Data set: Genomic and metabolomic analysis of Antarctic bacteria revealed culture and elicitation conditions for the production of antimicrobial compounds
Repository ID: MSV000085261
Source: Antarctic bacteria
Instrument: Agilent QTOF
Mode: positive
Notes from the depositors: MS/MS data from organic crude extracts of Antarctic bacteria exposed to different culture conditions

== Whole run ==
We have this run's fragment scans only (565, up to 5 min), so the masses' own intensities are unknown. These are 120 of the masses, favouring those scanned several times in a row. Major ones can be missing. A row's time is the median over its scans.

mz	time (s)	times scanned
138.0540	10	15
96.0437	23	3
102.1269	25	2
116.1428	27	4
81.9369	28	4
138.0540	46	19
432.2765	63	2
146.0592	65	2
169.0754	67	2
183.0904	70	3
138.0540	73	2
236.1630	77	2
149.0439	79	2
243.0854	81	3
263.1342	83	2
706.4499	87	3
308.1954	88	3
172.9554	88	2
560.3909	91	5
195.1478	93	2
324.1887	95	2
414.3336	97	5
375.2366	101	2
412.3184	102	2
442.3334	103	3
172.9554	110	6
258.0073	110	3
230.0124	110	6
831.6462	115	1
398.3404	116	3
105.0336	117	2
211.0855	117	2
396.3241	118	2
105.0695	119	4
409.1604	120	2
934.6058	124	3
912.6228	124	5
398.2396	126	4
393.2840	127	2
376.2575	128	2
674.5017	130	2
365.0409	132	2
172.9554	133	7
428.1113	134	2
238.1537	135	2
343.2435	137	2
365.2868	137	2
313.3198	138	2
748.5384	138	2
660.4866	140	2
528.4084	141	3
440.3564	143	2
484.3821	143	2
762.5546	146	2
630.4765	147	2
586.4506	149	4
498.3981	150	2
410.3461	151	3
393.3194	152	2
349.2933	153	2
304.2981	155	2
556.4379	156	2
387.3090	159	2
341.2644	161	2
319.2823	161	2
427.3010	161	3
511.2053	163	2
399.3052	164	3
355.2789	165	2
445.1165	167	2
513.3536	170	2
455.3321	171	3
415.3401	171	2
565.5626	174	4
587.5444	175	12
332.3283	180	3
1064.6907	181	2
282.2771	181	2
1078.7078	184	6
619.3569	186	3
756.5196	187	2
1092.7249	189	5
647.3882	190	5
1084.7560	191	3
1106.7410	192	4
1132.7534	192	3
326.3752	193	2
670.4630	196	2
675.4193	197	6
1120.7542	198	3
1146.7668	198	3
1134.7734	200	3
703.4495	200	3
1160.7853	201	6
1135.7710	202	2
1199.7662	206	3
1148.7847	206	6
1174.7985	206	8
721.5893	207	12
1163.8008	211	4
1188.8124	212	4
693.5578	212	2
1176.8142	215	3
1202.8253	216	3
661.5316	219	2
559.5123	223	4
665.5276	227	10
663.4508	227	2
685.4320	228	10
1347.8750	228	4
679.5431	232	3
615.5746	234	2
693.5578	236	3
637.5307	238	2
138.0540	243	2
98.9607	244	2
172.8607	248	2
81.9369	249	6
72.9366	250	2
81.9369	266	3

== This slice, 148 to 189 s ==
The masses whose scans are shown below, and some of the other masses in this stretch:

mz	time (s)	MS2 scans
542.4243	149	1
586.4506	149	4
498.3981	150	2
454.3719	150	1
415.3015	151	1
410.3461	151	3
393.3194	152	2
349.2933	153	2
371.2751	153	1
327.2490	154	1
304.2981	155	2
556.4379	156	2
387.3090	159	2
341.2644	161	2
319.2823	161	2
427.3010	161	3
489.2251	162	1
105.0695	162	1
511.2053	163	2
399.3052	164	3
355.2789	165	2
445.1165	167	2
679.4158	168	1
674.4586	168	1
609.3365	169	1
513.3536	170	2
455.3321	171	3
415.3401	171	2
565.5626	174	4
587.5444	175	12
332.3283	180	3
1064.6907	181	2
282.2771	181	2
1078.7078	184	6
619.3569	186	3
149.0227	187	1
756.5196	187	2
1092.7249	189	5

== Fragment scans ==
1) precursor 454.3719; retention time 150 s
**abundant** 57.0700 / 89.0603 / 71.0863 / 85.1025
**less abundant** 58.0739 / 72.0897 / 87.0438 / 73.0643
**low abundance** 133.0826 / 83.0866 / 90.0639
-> [M+NH4]+ of C23H48O7; a weak lead is CCCCCCCCCCCOCCOCCOCCOCCOCCOCCO or something close to it.
Fragment ions:
- 57.0700 C4H9+
- 71.0863 C5H11+
- 73.0643 C4H9O+
- 85.1025 C6H13+
- 87.0438 C4H7O2+
- 89.0603 C4H9O2+

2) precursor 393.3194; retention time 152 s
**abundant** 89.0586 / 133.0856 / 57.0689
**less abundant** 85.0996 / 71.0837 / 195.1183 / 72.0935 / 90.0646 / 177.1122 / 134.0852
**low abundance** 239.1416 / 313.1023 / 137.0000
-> [M+H]+ of C21H44O6; a weak lead is 2-[2-[2-[2-(2-undecoxyethoxy)ethoxy]ethoxy]ethoxy]ethanol, CCCCCCCCCCCOCCOCCOCCOCCOCCO or something close to it.
Fragment ions:
- 57.0689 C4H9+
- 71.0837 C5H11+
- 85.0996 C6H13+

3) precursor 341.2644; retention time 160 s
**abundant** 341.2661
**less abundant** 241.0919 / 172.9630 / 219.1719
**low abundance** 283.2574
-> Composition C18H38NaO4+; not identified further. Another ion of the same compound would help confirm this.

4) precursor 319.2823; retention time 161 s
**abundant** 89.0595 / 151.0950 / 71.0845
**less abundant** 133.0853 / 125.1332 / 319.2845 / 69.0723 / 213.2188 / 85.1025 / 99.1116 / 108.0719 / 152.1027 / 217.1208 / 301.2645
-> Tentative: Triethylene Glycol Monododecyl Ether (C18H38O4, [M+H]+), CCCCCCCCCCCCOCCOCCOCCO, or a close isomer. Chain isomers are possible.
Fragment ions:
- 71.0845 C5H11+
- 85.1025 C6H13+
- 151.0950 C6H15O4+
- 319.2845 precursor

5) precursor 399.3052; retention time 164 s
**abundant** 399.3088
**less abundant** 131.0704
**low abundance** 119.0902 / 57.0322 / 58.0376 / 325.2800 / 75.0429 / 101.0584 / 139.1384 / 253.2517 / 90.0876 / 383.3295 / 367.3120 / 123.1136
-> Small ions: 75.0429 C3H7O2+, 57.0322 C3H5O+.

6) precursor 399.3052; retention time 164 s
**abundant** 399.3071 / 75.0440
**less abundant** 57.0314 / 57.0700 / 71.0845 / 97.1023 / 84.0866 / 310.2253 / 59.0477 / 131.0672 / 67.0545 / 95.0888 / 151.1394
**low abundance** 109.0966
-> Small ions: 97.1023 C7H13+, 75.0440 C3H7O2+, 71.0845 C5H11+, 67.0545 C5H7+, 59.0477 C3H7O+, 57.0700 C4H9+.

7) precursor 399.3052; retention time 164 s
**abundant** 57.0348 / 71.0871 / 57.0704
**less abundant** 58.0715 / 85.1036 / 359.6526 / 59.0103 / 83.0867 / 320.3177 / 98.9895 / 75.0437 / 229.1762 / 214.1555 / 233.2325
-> Small ions: 83.0867 C6H11+, 75.0437 C3H7O2+, 57.0704 C4H9+, 57.0348 C3H5O+.

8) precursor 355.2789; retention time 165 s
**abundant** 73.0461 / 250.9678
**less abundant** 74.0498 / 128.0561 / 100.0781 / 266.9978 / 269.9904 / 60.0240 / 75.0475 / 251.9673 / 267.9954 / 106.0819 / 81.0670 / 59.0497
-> Likely siloxane background ion. A better scan would help confirm this.

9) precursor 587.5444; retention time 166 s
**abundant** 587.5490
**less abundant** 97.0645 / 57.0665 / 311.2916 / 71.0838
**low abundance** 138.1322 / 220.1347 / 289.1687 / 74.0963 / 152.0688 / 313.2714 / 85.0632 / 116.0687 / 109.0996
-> [M+Na]+ of C36H72N2O2; a weak lead is N-[2-(hexadecanoylamino)ethyl]octadecanamide, CCCCCCCCCCCCCCCCCC(=O)NCCNC(=O)CCCCCCCCCCCCCCC or something close to it. Another ion of the same compound would help confirm this.
Fragment ions:
- 71.0838 C5H11+
- 74.0963 C4H12N+
- 85.0632 C5H9O+
- 97.0645 C6H9O+
- 116.0687 C5H10NO2+
- 311.2916 C20H39O2+
- 587.5490 precursor

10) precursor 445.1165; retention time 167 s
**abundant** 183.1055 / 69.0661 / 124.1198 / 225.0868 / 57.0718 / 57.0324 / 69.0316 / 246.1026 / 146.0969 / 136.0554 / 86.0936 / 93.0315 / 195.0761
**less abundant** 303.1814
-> Small ions: 57.0324 C3H5O+.

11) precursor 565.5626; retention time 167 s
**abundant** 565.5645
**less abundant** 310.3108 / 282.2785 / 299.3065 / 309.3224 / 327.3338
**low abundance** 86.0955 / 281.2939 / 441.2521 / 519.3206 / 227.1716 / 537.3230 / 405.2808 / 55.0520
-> Appears at about the same time as scan 9, and the two masses fit one molecule, C36H72N2O2, as [M+Na]+ there and [M+H]+ here. That would make the ion C36H73N2O2+.
Possible structures for C36H72N2O2 [M+H]+ (probability):
- 0.38 N-[2-(hexadecanoylamino)ethyl]octadecanamide, CCCCCCCCCCCCCCCCCC(=O)NCCNC(=O)CCCCCCCCCCCCCCC
- 0.05 N-[4-(hexadecanoylamino)butyl]hexadecanamide, CCCCCCCCCCCCCCCC(=O)NCCCCNC(=O)CCCCCCCCCCCCCCC
- 0.57 other
Fragment ions:
- 86.0955 C5H12N+
- 281.2939 C18H37N2+
- 282.2785 C18H36NO+
- 299.3065 C18H39N2O+
- 309.3224 C20H41N2+
- 310.3108 C20H40NO+
- 327.3338 C20H43N2O+
- 565.5645 precursor

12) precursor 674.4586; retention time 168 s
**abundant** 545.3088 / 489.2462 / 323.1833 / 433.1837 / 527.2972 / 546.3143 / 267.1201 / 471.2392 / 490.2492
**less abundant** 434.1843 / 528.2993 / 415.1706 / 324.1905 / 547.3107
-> [M+NH4]+ of C39H60O8, probably CC(C)(C)c1cc(CCC(=O)OCC(CO)(CO)COC(=O)CCc2cc(C(C)(C)C)c(O)c(C(C)(C)C)c2)cc(C(C)(C)C)c1O. Likely class: Benzene and substituted derivatives.
Possible structures for C39H60O8 [M+NH4]+ (probability):
- 0.73 CC(C)(C)c1cc(CCC(=O)OCC(CO)(CO)COC(=O)CCc2cc(C(C)(C)C)c(O)c(C(C)(C)C)c2)cc(C(C)(C)C)c1O
- 0.27 other
Fragment ions:
- 267.1201 C14H19O5+
- 323.1833 C18H27O5+
- 433.1837 C23H29O8+
- 489.2462 C27H37O8+
- 545.3088 C31H45O8+

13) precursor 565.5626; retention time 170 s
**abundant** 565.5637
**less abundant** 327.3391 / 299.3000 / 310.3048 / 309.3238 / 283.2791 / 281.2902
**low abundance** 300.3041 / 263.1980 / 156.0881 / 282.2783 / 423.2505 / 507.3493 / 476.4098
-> Elutes with scan 9, and the two masses fit one molecule, C36H72N2O2, as [M+Na]+ there and [M+H]+ here. That would make the ion C36H73N2O2+.

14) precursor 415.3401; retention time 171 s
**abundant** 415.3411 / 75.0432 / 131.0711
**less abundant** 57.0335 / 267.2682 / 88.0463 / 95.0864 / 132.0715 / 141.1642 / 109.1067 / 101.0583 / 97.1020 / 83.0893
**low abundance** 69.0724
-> C24H47O5+; most likely C24H46O5 as [M+H]+. No structure assigned.
Fragment ions:
- 57.0335 C3H5O+
- 75.0432 C3H7O2+
- 95.0864 C7H11+
- 97.1020 C7H13+
- 101.0583 C5H9O2+
- 131.0711 C6H11O3+
- 141.1642 C10H21+
- 267.2682 C18H35O+
- 415.3411 precursor

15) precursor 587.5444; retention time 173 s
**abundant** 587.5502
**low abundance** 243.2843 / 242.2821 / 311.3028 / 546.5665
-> Composition C36H72N2NaO2+; not identified further. Another ion of the same compound would help confirm this.
Fragment ions:
- 242.2821 C16H36N+
- 311.3028 C19H39N2O+
- 587.5502 precursor

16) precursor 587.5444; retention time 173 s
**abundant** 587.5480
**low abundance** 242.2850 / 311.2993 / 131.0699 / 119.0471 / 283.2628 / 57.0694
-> [M+Na]+ of C36H72N2O2; a weak lead is N-[2-(hexadecanoylamino)ethyl]octadecanamide, CCCCCCCCCCCCCCCCCC(=O)NCCNC(=O)CCCCCCCCCCCCCCC or something close to it. Another ion of the same compound would help confirm this.
Fragment ions:
- 57.0694 C4H9+
- 119.0471 C6H8NaO+
- 242.2850 C16H36N+
- 283.2628 C18H35O2+
- 587.5480 precursor

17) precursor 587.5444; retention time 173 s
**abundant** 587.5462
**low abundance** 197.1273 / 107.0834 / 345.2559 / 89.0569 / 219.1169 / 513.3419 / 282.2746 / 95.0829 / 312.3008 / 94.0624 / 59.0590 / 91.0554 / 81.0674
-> Composition C36H72N2NaO2+; not identified further. Another ion of the same compound would help confirm this.

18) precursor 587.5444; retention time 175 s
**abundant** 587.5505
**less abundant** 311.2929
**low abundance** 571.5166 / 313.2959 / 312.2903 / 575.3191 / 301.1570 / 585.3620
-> Best ion formula, uncertain: C36H72N2NaO2+. Another ion of the same compound would help confirm this.
Fragment ions:
- 311.2929 C20H39O2+
- 312.2903 C19H38NO2+
- 571.5166 C35H68N2NaO2+ loss of CH4
- 587.5505 precursor

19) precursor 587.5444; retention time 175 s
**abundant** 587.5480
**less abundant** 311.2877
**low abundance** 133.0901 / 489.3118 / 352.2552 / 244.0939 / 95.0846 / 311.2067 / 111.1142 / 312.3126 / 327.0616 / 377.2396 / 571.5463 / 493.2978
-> Best ion formula, uncertain: C36H72N2NaO2+. Another ion of the same compound would help confirm this.

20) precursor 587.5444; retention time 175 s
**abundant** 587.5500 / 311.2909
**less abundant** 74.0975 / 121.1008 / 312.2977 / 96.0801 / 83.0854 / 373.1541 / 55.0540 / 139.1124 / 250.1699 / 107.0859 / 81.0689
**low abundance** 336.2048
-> Best ion formula, uncertain: C36H72N2NaO2+. Another ion of the same compound would help confirm this.
Fragment ions:
- 55.0540 C4H7+
- 74.0975 C4H12N+
- 81.0689 C6H9+
- 83.0854 C6H11+
- 96.0801 C6H10N+
- 107.0859 C8H11+
- 121.1008 C9H13+
- 139.1124 C9H15O+
- 311.2909 C20H39O2+
- 587.5500 precursor

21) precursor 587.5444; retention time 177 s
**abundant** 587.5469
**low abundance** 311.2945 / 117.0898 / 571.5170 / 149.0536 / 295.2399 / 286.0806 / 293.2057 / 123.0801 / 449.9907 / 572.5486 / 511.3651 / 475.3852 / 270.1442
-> Best ion formula, uncertain: C36H72N2NaO2+. Another ion of the same compound would help confirm this.

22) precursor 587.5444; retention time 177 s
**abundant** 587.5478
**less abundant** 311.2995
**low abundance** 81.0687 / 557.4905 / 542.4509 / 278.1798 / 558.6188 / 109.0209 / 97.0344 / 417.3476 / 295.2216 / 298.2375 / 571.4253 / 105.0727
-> Best ion formula, uncertain: C36H72N2NaO2+. Another ion of the same compound would help confirm this.

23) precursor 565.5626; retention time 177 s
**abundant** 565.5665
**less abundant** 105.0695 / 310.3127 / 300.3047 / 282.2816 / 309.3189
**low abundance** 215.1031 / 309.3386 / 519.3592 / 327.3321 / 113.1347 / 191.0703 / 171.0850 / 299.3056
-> Elutes with scan 9, and the two masses fit one molecule, C36H72N2O2, as [M+Na]+ there and [M+H]+ here. So this ion is probably C36H73N2O2+.

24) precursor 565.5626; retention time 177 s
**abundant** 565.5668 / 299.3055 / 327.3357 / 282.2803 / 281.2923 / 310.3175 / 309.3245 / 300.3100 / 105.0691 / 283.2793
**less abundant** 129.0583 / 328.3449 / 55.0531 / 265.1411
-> Elutes with scan 9, and the two masses fit one molecule, C36H72N2O2, as [M+Na]+ there and [M+H]+ here. [M+H]+ of C36H72N2O2; a weak lead is N-[2-(hexadecanoylamino)ethyl]octadecanamide, CCCCCCCCCCCCCCCCCC(=O)NCCNC(=O)CCCCCCCCCCCCCCC or something close to it. A better scan would help confirm this.
Fragment ions:
- 55.0531 C4H7+
- 105.0691 C8H9+
- 281.2923 C18H37N2+
- 282.2803 C18H36NO+
- 299.3055 C18H39N2O+
- 309.3245 C20H41N2+
- 327.3357 C20H43N2O+
- 565.5668 precursor

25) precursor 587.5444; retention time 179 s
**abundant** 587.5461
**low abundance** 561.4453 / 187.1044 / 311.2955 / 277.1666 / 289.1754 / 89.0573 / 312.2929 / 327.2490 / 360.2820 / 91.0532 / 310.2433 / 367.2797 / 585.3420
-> Composition C36H72N2NaO2+; not identified further. Another ion of the same compound would help confirm this.

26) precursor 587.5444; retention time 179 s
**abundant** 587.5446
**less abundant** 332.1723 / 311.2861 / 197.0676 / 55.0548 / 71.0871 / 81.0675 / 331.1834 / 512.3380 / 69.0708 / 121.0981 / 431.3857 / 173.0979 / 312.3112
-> Best ion formula, uncertain: C36H72N2NaO2+. Another ion of the same compound would help confirm this.

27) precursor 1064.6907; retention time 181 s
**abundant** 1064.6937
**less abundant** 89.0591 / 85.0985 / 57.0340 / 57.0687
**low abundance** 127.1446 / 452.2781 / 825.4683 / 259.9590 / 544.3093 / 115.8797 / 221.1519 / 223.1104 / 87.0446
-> Small ions: 89.0591 C4H9O2+, 87.0446 C4H7O2+, 57.0687 C4H9+, 57.0340 C3H5O+. Commonly read as 89.0591 (polyethylene glycol unit), though other structures fit.

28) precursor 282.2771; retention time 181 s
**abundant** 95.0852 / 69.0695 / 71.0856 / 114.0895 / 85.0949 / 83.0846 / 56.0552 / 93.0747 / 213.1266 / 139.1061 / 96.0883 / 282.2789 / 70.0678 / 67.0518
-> Best ion formula, uncertain: C18H36NO+.

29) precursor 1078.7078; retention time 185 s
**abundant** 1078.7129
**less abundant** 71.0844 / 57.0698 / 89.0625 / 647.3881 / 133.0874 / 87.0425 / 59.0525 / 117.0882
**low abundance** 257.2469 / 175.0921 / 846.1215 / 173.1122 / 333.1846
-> Small ions: 87.0425 C4H7O2+, 71.0844 C5H11+, 57.0698 C4H9+.

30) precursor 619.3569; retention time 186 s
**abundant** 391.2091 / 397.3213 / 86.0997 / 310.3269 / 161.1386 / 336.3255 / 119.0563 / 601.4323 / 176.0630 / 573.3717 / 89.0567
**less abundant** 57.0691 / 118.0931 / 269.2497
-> Small ions: 161.1386 C6H17N4O+, 57.0691 C4H9+.

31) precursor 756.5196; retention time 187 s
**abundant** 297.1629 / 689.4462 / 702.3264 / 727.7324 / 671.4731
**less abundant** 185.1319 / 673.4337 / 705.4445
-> Best ion formula, uncertain: C41H74NO11+. A better scan would help confirm this.

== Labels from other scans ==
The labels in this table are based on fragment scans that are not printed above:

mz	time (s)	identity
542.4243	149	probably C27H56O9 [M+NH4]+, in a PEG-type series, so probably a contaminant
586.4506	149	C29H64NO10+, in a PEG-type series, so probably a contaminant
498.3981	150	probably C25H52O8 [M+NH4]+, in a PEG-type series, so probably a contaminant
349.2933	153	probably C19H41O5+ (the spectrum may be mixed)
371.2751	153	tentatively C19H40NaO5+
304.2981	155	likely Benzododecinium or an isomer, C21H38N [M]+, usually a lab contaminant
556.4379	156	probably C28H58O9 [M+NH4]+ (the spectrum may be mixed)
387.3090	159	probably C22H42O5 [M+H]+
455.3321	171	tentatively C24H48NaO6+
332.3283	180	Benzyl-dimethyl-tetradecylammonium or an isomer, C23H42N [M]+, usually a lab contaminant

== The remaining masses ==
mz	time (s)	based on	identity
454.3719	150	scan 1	tentatively CCCCCCCCCCCOCCOCCOCCOCCOCCOCCO or an isomer, C23H48O7 [M+NH4]+, usually a lab contaminant
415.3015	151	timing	probably [M+Na]+ of the molecule that gives 393.3194 (C21H44O6), usually a lab contaminant
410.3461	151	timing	probably [M+NH4]+ of the molecule that gives 393.3194 (C21H44O6), usually a lab contaminant
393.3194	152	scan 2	tentatively 2-[2-[2-[2-(2-undecoxyethoxy)ethoxy]ethoxy]ethoxy]ethanol or an isomer, C21H44O6 [M+H]+, usually a lab contaminant
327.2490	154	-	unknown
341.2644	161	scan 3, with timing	probably [M+Na]+ of the molecule that gives 319.2823 (tentatively Triethylene Glycol Monododecyl Ether or an isomer), usually a lab contaminant
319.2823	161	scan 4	tentatively Triethylene Glycol Monododecyl Ether or an isomer, C18H38O4 [M+H]+, usually a lab contaminant
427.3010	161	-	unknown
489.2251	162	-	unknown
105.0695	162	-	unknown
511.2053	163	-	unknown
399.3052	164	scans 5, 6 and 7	unknown
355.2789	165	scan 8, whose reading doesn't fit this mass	unknown
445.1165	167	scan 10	unknown
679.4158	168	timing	probably [M+Na]+ of the molecule that gives 674.4586 (C39H60O8), usually a lab contaminant
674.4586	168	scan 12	likely CC(C)(C)c1cc(CCC(=O)OCC(CO)(CO)COC(=O)CCc2cc(C(C)(C)C)c(O)c(C(C)(C)C)c2)cc(C(C)(C)C)c1O, C39H60O8 [M+NH4]+, usually a lab contaminant
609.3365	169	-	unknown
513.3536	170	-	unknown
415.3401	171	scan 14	probably C24H46O5 [M+H]+
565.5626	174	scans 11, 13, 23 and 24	tentatively N-[2-(hexadecanoylamino)ethyl]octadecanamide or an isomer, C36H72N2O2 [M+H]+, usually a lab contaminant
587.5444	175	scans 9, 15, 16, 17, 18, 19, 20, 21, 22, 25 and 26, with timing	probably [M+Na]+ of the molecule that gives 565.5626 (tentatively N-[2-(hexadecanoylamino)ethyl]octadecanamide or an isomer), usually a lab contaminant
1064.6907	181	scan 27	unknown
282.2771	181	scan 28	tentatively C18H36NO+
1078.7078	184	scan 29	unknown
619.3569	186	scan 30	unknown
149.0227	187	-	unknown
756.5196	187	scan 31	tentatively C41H74NO11+
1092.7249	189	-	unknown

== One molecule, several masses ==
- At 152 s, 3 masses probably come from one molecule, tentatively 2-[2-[2-[2-(2-undecoxyethoxy)ethoxy]ethoxy]ethoxy]ethanol or an isomer (C21H44O6), usually a lab contaminant: 393.3194 [M+H]+, 415.3015 [M+Na]+ and 410.3461 [M+NH4]+.
- At 161 s, 2 masses probably come from one molecule, tentatively Triethylene Glycol Monododecyl Ether or an isomer (C18H38O4), usually a lab contaminant: 319.2823 [M+H]+ and 341.2644 [M+Na]+.
- At 168 s, 2 masses probably come from one molecule, likely CC(C)(C)c1cc(CCC(=O)OCC(CO)(CO)COC(=O)CCc2cc(C(C)(C)C)c(O)c(C(C)(C)C)c2)cc(C(C)(C)C)c1O (C39H60O8), usually a lab contaminant: 674.4586 [M+NH4]+ and 679.4158 [M+Na]+.
- At 174 s, 2 masses probably come from one molecule, tentatively N-[2-(hexadecanoylamino)ethyl]octadecanamide or an isomer (C36H72N2O2), usually a lab contaminant: 565.5626 [M+H]+ and 587.5444 [M+Na]+.